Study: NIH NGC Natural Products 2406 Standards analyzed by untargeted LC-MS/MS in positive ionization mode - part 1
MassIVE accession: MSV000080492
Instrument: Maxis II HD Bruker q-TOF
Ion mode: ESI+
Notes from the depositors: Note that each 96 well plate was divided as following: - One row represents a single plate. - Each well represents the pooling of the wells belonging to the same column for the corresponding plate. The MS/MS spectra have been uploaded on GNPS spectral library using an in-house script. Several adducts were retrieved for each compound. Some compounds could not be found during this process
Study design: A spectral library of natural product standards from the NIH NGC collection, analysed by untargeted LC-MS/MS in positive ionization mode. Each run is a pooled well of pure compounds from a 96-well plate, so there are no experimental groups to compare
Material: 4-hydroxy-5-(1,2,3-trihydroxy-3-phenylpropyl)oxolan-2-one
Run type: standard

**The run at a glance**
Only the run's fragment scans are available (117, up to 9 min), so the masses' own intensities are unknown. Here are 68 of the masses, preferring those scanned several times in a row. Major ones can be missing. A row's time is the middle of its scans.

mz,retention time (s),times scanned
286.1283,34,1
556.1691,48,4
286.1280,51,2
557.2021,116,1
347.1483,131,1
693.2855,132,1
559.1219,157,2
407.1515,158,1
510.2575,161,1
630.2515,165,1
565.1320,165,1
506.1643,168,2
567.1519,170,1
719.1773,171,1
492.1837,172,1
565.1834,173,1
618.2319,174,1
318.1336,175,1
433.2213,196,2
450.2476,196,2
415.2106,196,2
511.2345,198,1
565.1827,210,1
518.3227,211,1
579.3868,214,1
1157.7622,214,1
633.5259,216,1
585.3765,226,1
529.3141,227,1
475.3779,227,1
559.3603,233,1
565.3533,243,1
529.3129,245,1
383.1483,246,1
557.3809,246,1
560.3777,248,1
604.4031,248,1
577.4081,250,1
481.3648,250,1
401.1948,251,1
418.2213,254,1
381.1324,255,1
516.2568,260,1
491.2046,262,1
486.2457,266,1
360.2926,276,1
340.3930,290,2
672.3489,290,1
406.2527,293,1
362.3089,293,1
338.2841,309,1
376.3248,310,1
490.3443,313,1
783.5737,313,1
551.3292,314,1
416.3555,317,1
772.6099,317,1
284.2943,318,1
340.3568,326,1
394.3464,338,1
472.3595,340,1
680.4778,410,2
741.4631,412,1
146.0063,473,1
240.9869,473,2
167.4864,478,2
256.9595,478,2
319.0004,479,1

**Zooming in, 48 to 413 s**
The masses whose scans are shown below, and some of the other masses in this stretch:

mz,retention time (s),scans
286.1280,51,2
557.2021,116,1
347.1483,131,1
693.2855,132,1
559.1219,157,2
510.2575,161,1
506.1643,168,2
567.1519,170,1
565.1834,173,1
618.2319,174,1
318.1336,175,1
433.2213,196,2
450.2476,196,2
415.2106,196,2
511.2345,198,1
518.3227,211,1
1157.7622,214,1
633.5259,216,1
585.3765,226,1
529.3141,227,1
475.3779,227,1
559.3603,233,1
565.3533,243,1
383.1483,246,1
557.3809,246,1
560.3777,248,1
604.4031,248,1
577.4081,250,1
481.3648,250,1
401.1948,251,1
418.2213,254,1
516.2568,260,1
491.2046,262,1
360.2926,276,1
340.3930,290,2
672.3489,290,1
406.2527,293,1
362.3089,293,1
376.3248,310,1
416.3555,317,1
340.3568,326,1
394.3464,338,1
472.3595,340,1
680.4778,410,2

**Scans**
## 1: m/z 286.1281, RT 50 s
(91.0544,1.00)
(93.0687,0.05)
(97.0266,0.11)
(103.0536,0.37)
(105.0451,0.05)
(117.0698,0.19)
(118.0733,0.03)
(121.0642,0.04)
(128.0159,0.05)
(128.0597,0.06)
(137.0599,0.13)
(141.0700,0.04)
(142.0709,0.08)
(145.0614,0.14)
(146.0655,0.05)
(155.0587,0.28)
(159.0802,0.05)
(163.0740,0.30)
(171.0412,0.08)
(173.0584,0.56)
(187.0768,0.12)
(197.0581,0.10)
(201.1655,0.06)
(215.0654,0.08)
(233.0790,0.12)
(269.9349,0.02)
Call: The ion is C13H20NO6+.
Annotated peaks:
233.0790 = C13H13O4+ (2 H2O + NH3 lost)
197.0581 = C13H9O2+
187.0768 = C12H11O2+
173.0584 = C11H9O2+
163.0740 = C10H11O2+
159.0802 = C11H11O+
141.0700 = C11H9+
137.0599 = C8H9O2+
121.0642 = C8H9O+
117.0698 = C9H9+
103.0536 = C8H7+
97.0266 = C5H5O2+
93.0687 = C7H9+
91.0544 = C7H7+

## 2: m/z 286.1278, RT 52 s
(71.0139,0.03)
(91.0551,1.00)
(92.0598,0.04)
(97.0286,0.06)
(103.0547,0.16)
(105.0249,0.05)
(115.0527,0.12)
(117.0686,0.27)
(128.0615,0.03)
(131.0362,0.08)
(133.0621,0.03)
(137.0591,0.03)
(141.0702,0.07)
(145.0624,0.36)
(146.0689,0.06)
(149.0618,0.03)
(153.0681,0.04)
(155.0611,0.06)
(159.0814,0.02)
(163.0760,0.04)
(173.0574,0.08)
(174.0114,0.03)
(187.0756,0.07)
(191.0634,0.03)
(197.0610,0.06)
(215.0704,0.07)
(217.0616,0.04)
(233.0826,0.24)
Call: C13H20NO6+; most likely C13H16O6 as [M+NH4]+. No structure assigned.
Structure candidates for C13H16O6 [M+NH4]+, most likely first:
4-hydroxy-5-(1,2,3-trihydroxy-3-phenylpropyl)oxolan-2-one, O=C1CC(O)C(C(O)C(O)C(O)c2ccccc2)O1, p=0.28
something else, p=0.72
Annotated peaks:
233.0826 = C13H13O4+ (2 H2O + NH3 lost)
215.0704 = C13H11O3+
197.0610 = C13H9O2+
187.0756 = C12H11O2+
163.0760 = C10H11O2+
141.0702 = C11H9+
117.0686 = C9H9+
115.0527 = C9H7+
103.0547 = C8H7+
97.0286 = C5H5O2+
91.0551 = C7H7+

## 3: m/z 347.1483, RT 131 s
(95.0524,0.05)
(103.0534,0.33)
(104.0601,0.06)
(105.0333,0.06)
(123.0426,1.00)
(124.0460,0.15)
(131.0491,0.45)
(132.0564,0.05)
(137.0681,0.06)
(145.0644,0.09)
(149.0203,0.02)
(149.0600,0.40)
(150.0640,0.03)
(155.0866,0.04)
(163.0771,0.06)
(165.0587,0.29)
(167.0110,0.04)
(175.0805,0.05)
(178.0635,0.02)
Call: Tentatively Hirsutanonol, O=C(CCc1ccc(O)c(O)c1)CC(O)CCc1ccc(O)c(O)c1 or a related isomer (C19H22O6, [M+H]+). Class: Diarylheptanoids.
Structure candidates for C19H22O6 [M+H]+, most likely first:
Hirsutanonol, O=C(CCc1ccc(O)c(O)c1)CC(O)CCc1ccc(O)c(O)c1, p=0.38
1,7-bis(3,4-dihydroxyphenyl)-6-hydroxyheptan-3-one, O=C(CCc1ccc(O)c(O)c1)CCC(O)Cc1ccc(O)c(O)c1, p=0.10
something else, p=0.52
Annotated peaks:
163.0771 = C10H11O2+
155.0866 = C12H11+
149.0600 = C9H9O2+
145.0644 = C10H9O+
131.0491 = C9H7O+
123.0426 = C7H7O2+
105.0333 = C7H5O+
103.0534 = C8H7+

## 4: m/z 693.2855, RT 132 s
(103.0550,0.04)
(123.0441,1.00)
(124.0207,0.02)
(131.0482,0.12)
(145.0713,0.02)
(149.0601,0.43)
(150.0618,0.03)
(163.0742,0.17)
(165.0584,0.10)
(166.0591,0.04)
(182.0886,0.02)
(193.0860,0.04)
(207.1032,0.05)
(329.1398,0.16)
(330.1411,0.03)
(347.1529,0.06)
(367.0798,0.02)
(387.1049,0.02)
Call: Elutes with scan 3, and the two masses fit one molecule, C19H22O6, as [M+H]+ there and [2M+H]+ here. That would make the ion C38H45O12+.
Annotated peaks:
329.1398 = C19H21O5+
207.1032 = C12H15O3+
163.0742 = C10H11O2+
149.0601 = C9H9O2+
131.0482 = C9H7O+
123.0441 = C7H7O2+
103.0550 = C8H7+

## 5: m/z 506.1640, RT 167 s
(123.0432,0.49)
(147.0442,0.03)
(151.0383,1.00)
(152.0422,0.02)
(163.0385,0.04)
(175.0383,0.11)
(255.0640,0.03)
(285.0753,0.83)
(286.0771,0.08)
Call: Tentatively CC(=O)OCC1OC(Oc2ccc3c(c2)OCC2c4cc5c(cc4OC32)OCO5)C(O)C(O)C1O or a related isomer (C24H24O11, [M+NH4]+). Class: Isoflavonoids.
Structure candidates for C24H24O11 [M+NH4]+, most likely first:
CC(=O)OCC1OC(Oc2ccc3c(c2)OCC2c4cc5c(cc4OC32)OCO5)C(O)C(O)C1O, p=0.19
something else, p=0.81
Annotated peaks:
285.0753 = C16H13O5+
175.0383 = C10H7O3+
151.0383 = C8H7O3+
123.0432 = C7H7O2+

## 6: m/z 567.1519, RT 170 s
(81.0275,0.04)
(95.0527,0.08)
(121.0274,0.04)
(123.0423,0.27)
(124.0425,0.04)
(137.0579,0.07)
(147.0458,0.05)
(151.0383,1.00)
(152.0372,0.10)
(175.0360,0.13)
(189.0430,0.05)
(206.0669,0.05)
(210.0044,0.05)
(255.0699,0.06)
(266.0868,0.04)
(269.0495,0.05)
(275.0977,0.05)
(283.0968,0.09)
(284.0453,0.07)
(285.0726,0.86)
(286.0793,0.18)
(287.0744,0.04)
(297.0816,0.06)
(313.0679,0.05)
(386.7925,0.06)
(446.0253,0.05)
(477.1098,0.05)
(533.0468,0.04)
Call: Ion formula probably C29H27O12+. Another ion of the same compound would help confirm this.
Annotated peaks:
313.0679 = C17H13O6+
297.0816 = C10H17O10+
283.0968 = C17H15O4+
269.0495 = C8H13O10+
255.0699 = C8H15O9+
151.0383 = C8H7O3+
147.0458 = C9H7O2+
137.0579 = C8H9O2+
123.0423 = C7H7O2+
121.0274 = C7H5O2+

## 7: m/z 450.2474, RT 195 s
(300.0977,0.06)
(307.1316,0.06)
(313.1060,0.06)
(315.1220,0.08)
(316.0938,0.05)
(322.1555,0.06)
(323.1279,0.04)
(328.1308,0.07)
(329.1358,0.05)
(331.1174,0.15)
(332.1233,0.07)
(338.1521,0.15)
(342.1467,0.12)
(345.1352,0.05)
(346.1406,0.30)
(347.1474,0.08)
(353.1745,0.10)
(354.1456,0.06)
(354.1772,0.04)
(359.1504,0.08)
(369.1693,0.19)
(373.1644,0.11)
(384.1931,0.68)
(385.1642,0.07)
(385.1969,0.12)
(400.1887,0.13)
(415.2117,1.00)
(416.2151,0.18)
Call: Likely Schizandrin, COc1cc2c(c(OC)c1OC)-c1c(cc(OC)c(OC)c1OC)CC(C)(O)C(C)C2 (C24H32O7, [M+NH4]+). Class: Tannins.
Structure candidates for C24H32O7 [M+NH4]+, most likely first:
Schizandrin, COc1cc2c(c(OC)c1OC)-c1c(cc(OC)c(OC)c1OC)CC(C)(O)C(C)C2, p=0.86
something else, p=0.14
Annotated peaks:
415.2117 = C24H31O6+ (H2O + NH3 lost)
373.1644 = C21H25O6+
369.1693 = C22H25O5+
353.1745 = C22H25O4+
347.1474 = C19H23O6+

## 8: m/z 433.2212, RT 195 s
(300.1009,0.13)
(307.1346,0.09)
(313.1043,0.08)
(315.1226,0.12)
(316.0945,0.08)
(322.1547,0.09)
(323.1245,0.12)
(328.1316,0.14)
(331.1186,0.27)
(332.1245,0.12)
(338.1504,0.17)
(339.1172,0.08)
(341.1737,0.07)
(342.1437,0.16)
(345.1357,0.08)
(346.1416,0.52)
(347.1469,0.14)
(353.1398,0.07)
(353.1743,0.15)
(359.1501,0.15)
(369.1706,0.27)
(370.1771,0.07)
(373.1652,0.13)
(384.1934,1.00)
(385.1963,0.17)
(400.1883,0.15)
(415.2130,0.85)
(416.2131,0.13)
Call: Appears at about the same time as scan 7, and the two masses fit one molecule, C24H32O7, as [M+NH4]+ there and [M+H]+ here. That would make the ion C24H33O7+.
Structure candidates for C24H32O7 [M+H]+, most likely first:
Schizandrin, COc1cc2c(c(OC)c1OC)-c1c(cc(OC)c(OC)c1OC)CC(C)(O)C(C)C2, p=0.44
something else, p=0.56
Annotated peaks:
415.2130 = C24H31O6+ (H2O lost)
373.1652 = C21H25O6+ (C3H8O lost)
369.1706 = C22H25O5+
359.1501 = C20H23O6+ (C4H10O lost)
353.1743 = C22H25O4+
353.1398 = C21H21O5+
345.1357 = C19H21O6+ (C5H12O lost)
341.1737 = C21H25O4+ (C3H8O3 lost)
331.1186 = C18H19O6+
315.1226 = C18H19O5+

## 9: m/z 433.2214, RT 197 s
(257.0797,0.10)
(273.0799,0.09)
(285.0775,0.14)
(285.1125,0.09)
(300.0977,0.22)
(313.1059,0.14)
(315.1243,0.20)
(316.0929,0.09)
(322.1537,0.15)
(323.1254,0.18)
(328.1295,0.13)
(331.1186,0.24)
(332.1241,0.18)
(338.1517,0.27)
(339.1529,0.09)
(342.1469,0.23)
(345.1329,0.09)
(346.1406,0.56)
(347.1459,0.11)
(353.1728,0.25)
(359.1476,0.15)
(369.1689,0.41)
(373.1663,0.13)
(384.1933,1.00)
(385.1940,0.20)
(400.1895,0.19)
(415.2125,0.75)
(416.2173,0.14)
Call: Comes out with scan 7, and the two masses fit one molecule, C24H32O7, as [M+NH4]+ there and [M+H]+ here. The ion is then C24H33O7+.
Structure candidates for C24H32O7 [M+H]+, most likely first:
Schizandrin, COc1cc2c(c(OC)c1OC)-c1c(cc(OC)c(OC)c1OC)CC(C)(O)C(C)C2, p=0.44
something else, p=0.56
Annotated peaks:
415.2125 = C24H31O6+ (H2O lost)
373.1663 = C21H25O6+ (C3H8O lost)
369.1689 = C22H25O5+
359.1476 = C20H23O6+ (C4H10O lost)
353.1728 = C22H25O4+
345.1329 = C19H21O6+ (C5H12O lost)
331.1186 = C18H19O6+
315.1243 = C18H19O5+
285.1125 = C17H17O4+
257.0797 = C15H13O4+

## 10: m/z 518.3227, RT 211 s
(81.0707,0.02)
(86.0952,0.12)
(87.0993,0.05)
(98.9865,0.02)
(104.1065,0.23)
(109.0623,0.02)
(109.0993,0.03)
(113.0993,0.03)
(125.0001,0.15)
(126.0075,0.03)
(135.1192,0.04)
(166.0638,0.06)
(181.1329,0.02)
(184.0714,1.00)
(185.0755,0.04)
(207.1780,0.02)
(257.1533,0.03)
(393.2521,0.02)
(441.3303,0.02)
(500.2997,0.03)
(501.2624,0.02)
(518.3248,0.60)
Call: C26H49NO7P+; most likely C26H48NO7P as [M+H]+. No structure assigned. Class: Glycerophospholipids.
Annotated peaks:
518.3248 = precursor
184.0714 = C5H15NO4P+
125.0001 = C2H6O4P+
104.1065 = C5H14NO+
86.0952 = C5H12N+

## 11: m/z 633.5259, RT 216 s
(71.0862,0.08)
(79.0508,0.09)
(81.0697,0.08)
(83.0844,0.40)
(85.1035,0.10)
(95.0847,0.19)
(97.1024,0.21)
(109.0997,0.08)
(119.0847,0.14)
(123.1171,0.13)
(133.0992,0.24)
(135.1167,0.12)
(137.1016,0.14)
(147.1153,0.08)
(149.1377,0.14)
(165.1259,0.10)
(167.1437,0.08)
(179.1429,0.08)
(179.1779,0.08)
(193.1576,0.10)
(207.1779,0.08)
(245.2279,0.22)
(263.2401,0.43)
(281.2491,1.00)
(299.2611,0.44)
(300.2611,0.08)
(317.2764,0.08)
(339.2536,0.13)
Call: The ion is C36H73O8+. Class: Fatty Acyls.
Annotated peaks:
339.2536 = C20H35O4+
299.2611 = C18H35O3+
281.2491 = C18H33O2+
263.2401 = C18H31O+
245.2279 = C18H29+
193.1576 = C13H21O+
179.1779 = C13H23+
179.1429 = C12H19O+
167.1437 = C11H19O+
165.1259 = C11H17O+
147.1153 = C11H15+
135.1167 = C10H15+
123.1171 = C9H15+
119.0847 = C9H11+
109.0997 = C8H13+
97.1024 = C7H13+
95.0847 = C7H11+
83.0844 = C6H11+
81.0697 = C6H9+
71.0862 = C5H11+

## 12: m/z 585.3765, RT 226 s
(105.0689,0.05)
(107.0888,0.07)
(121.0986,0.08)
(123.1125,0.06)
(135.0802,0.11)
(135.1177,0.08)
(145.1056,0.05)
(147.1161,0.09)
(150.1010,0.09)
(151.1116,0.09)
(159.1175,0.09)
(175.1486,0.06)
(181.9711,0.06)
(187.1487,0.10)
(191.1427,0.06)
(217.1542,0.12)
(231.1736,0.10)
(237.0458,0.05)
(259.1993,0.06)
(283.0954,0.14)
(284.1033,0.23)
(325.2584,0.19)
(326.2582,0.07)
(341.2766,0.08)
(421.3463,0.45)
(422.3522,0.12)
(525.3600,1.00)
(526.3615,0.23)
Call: Ion formula probably C35H53O7+.
Annotated peaks:
525.3600 = C33H49O5+ (C2H4O2 lost)
421.3463 = C30H45O+
283.0954 = C17H15O4+
231.1736 = C16H23O+
191.1427 = C13H19O+
187.1487 = C14H19+
175.1486 = C13H19+
159.1175 = C12H15+
151.1116 = C10H15O+
147.1161 = C11H15+
135.1177 = C10H15+
135.0802 = C9H11O+
105.0689 = C8H9+

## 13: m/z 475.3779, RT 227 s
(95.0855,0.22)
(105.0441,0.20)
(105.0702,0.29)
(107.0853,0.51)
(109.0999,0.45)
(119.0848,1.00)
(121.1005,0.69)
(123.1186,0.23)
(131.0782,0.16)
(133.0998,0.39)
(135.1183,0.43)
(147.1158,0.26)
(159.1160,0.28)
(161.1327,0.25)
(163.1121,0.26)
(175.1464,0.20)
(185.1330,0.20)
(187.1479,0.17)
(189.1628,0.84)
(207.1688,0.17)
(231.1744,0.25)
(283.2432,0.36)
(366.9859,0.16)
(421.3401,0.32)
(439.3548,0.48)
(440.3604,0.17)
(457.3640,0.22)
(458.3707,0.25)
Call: The ion is C30H51O4+.
Annotated peaks:
457.3640 = C30H49O3+ (H2O lost)
439.3548 = C30H47O2+ (2 H2O lost)
283.2432 = C21H31+
231.1744 = C16H23O+
189.1628 = C14H21+
187.1479 = C14H19+
185.1330 = C14H17+
175.1464 = C13H19+
163.1121 = C11H15O+
161.1327 = C12H17+
159.1160 = C12H15+
147.1158 = C11H15+
135.1183 = C10H15+
133.0998 = C10H13+
123.1186 = C9H15+
121.1005 = C9H13+
119.0848 = C9H11+
109.0999 = C8H13+
107.0853 = C8H11+
105.0702 = C8H9+
95.0855 = C7H11+

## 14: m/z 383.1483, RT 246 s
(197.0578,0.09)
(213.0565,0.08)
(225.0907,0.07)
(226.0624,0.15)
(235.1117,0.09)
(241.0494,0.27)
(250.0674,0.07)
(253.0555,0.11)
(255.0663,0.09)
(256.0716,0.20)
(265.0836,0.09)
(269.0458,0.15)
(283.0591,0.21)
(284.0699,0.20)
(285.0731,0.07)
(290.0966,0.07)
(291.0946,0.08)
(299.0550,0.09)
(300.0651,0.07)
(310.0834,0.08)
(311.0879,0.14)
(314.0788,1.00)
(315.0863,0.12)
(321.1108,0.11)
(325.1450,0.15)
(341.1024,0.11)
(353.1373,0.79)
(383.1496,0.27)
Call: The ion is C22H23O6+. Class: Tannins.
Structure candidates for C22H24O7 [M+H-H2O]+, most likely first:
Gomisin R, COc1c2c(cc3c1-c1c(cc4c(c1OC)OCO4)C(O)C(C)C(C)C3)OCO2, p=0.15
something else, p=0.85
Annotated peaks:
383.1496 = precursor
353.1373 = C21H21O5+ (CH2O lost)
341.1024 = C19H17O6+ (C3H6 lost)
325.1450 = C20H21O4+ (C2H2O2 lost)
321.1108 = C20H17O4+ (C2H6O2 lost)
315.0863 = C17H15O6+ (C5H8 lost)
311.0879 = C18H15O5+ (C4H8O lost)
299.0550 = C16H11O6+ (C6H12 lost)
283.0591 = C16H11O5+
269.0458 = C15H9O5+
265.0836 = C17H13O3+
255.0663 = C15H11O4+
241.0494 = C14H9O4+
235.1117 = C17H15O+
225.0907 = C15H13O2+
213.0565 = C13H9O3+
197.0578 = C13H9O2+

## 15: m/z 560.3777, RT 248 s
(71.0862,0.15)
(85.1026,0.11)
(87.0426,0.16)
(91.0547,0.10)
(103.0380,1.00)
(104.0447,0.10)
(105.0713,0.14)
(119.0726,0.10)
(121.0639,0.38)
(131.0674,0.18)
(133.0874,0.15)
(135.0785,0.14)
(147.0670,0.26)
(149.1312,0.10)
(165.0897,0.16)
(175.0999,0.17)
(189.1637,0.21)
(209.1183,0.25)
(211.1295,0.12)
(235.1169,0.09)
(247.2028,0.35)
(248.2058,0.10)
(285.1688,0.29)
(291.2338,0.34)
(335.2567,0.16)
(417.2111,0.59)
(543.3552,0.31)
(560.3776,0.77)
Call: The ion is C29H54NO9+.
Annotated peaks:
560.3776 = precursor
543.3552 = C29H51O9+ (NH3 lost)
417.2111 = C20H33O9+
335.2567 = C21H35O3+
291.2338 = C19H31O2+
285.1688 = C15H25O5+
247.2028 = C17H27O+
235.1169 = C10H19O6+
209.1183 = C12H17O3+
189.1637 = C14H21+
165.0897 = C10H13O2+
149.1312 = C11H17+
133.0874 = C6H13O3+
121.0639 = C8H9O+
105.0713 = C8H9+
103.0380 = C4H7O3+
91.0547 = C7H7+
87.0426 = C4H7O2+
85.1026 = C6H13+
71.0862 = C5H11+

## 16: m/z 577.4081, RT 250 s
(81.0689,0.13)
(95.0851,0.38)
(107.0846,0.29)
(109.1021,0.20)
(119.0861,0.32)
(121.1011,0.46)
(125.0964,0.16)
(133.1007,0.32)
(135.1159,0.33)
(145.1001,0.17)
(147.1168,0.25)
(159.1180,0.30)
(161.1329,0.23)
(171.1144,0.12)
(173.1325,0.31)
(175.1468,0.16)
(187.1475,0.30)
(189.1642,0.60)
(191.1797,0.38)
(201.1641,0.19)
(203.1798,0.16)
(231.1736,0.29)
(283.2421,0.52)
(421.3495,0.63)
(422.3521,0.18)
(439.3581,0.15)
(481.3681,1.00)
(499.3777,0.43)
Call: Ion formula probably C34H57O7+.
Annotated peaks:
499.3777 = C32H51O4+ (C2H6O3 lost)
481.3681 = C32H49O3+
439.3581 = C30H47O2+
421.3495 = C23H49O6+
283.2421 = C21H31+
231.1736 = C16H23O+
203.1798 = C15H23+
201.1641 = C15H21+
191.1797 = C14H23+
189.1642 = C14H21+
187.1475 = C14H19+
175.1468 = C13H19+
173.1325 = C13H17+
161.1329 = C12H17+
159.1180 = C12H15+
147.1168 = C11H15+
145.1001 = C11H13+
135.1159 = C10H15+
133.1007 = C10H13+
125.0964 = C8H13O+
121.1011 = C9H13+
119.0861 = C9H11+
109.1021 = C8H13+
107.0846 = C8H11+
95.0851 = C7H11+
81.0689 = C6H9+

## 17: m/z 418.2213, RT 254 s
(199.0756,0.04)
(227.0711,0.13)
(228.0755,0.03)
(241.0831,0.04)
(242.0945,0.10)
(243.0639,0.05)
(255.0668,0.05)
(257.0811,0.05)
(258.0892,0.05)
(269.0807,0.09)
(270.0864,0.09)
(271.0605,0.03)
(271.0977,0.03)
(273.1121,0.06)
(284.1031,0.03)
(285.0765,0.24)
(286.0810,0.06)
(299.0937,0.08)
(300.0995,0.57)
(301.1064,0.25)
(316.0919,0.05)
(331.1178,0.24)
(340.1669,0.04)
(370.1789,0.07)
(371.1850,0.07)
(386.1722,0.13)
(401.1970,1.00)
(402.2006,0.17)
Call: Likely Schisandrin B, COc1cc2c(c(OC)c1OC)-c1c(cc3c(c1OC)OCO3)CC(C)C(C)C2 (C23H28O6, [M+NH4]+). Class: Tannins.
Structure candidates for C23H28O6 [M+NH4]+, most likely first:
Schisandrin B, COc1cc2c(c(OC)c1OC)-c1c(cc3c(c1OC)OCO3)CC(C)C(C)C2, p=0.70
COc1cc2c(c(OC)c1OC)-c1c(cc(OC)c3c1OCO3)CC(C)C(C)C2, p=0.06
something else, p=0.24
Annotated peaks:
401.1970 = C23H29O6+ (NH3 lost)
371.1850 = C22H27O5+ (CH5NO lost)
331.1178 = C18H19O6+ (C5H13N lost)
301.1064 = C17H17O5+
273.1121 = C16H17O4+
257.0811 = C15H13O4+
243.0639 = C14H11O4+
227.0711 = C14H11O3+

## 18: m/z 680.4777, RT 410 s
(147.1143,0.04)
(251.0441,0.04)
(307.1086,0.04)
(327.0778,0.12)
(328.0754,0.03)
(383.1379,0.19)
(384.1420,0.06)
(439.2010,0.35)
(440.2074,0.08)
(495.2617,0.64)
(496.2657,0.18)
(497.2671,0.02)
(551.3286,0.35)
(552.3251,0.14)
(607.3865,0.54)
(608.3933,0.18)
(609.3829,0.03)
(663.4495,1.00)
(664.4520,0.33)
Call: The ion is C42H67NO4P+.
Annotated peaks:
663.4495 = C42H64O4P+ (NH3 lost)
608.3933 = C37H55NO4P+ (C5H12 lost)
607.3865 = C38H56O4P+ (C4H11N lost)
552.3251 = C33H47NO4P+
551.3286 = C34H48O4P+
495.2617 = C30H40O4P+
439.2010 = C26H32O4P+
383.1379 = C22H24O4P+
251.0441 = C12H12O4P+

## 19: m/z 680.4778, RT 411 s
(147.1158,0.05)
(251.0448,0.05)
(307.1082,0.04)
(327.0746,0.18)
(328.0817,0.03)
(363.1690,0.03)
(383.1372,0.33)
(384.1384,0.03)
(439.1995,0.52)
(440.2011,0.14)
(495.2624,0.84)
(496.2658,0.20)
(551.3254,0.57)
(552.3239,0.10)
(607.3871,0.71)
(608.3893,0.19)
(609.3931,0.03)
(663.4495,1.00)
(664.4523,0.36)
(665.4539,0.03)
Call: The ion is C42H67NO4P+. Class: Organic phosphoric acids and derivatives.
Annotated peaks:
663.4495 = C42H64O4P+ (NH3 lost)
607.3871 = C38H56O4P+ (C4H11N lost)
552.3239 = C33H47NO4P+
551.3254 = C34H48O4P+
495.2624 = C30H40O4P+
439.1995 = C26H32O4P+
383.1372 = C22H24O4P+
327.0746 = C18H16O4P+
251.0448 = C12H12O4P+
147.1158 = C11H15+

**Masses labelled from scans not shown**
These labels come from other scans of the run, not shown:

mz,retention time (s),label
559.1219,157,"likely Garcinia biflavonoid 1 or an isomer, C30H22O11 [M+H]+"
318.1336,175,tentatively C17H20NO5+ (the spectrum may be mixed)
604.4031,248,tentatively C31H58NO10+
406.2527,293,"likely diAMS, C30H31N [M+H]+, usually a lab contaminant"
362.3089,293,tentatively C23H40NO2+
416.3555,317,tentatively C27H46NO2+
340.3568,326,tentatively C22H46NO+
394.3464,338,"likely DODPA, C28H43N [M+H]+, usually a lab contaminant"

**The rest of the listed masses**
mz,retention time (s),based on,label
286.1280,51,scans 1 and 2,probably C13H16O6 [M+NH4]+
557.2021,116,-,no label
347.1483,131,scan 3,"tentatively Hirsutanonol or an isomer, C19H22O6 [M+H]+"
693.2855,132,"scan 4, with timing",probably [2M+H]+ of the molecule that gives 347.1483 (tentatively Hirsutanonol or an isomer)
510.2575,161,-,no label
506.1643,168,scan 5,"tentatively CC(=O)OCC1OC(Oc2ccc3c(c2)OCC2c4cc5c(cc4OC32)OCO5)C(O)C(O)C1O or an isomer, C24H24O11 [M+NH4]+"
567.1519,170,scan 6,tentatively C29H27O12+
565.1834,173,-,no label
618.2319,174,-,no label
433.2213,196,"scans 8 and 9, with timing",probably [M+H]+ of the molecule that gives 450.2476 (likely Schizandrin)
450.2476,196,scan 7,"likely Schizandrin, C24H32O7 [M+NH4]+"
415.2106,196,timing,probably [M+H-H2O]+ of the molecule that gives 450.2476 (likely Schizandrin)
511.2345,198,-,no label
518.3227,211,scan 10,probably C26H48NO7P [M+H]+
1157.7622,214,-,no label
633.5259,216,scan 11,C36H73O8+
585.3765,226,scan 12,tentatively C35H53O7+
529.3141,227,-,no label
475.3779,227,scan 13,C30H51O4+
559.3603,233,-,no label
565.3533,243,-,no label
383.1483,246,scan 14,C22H23O6+
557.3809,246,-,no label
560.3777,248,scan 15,C29H54NO9+
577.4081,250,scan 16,tentatively C34H57O7+
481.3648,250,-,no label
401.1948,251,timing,probably [M+H]+ of the molecule that gives 418.2213 (likely Schisandrin B)
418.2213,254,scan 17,"likely Schisandrin B, C23H28O6 [M+NH4]+"
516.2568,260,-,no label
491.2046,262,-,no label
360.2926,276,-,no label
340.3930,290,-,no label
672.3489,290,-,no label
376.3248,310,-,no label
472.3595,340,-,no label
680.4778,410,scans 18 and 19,C42H67NO4P+

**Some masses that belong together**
- At 131 s, 2 masses probably come from one molecule, tentatively Hirsutanonol or an isomer (C19H22O6): 347.1483 [M+H]+ and 693.2855 [2M+H]+.
- At 196 s, 3 masses probably come from one molecule, likely Schizandrin (C24H32O7): 450.2476 [M+NH4]+, 433.2213 [M+H]+ and 415.2106 [M+H-H2O]+.
- At 254 s, 2 masses probably come from one molecule, likely Schisandrin B (C23H28O6): 418.2213 [M+NH4]+ and 401.1948 [M+H]+.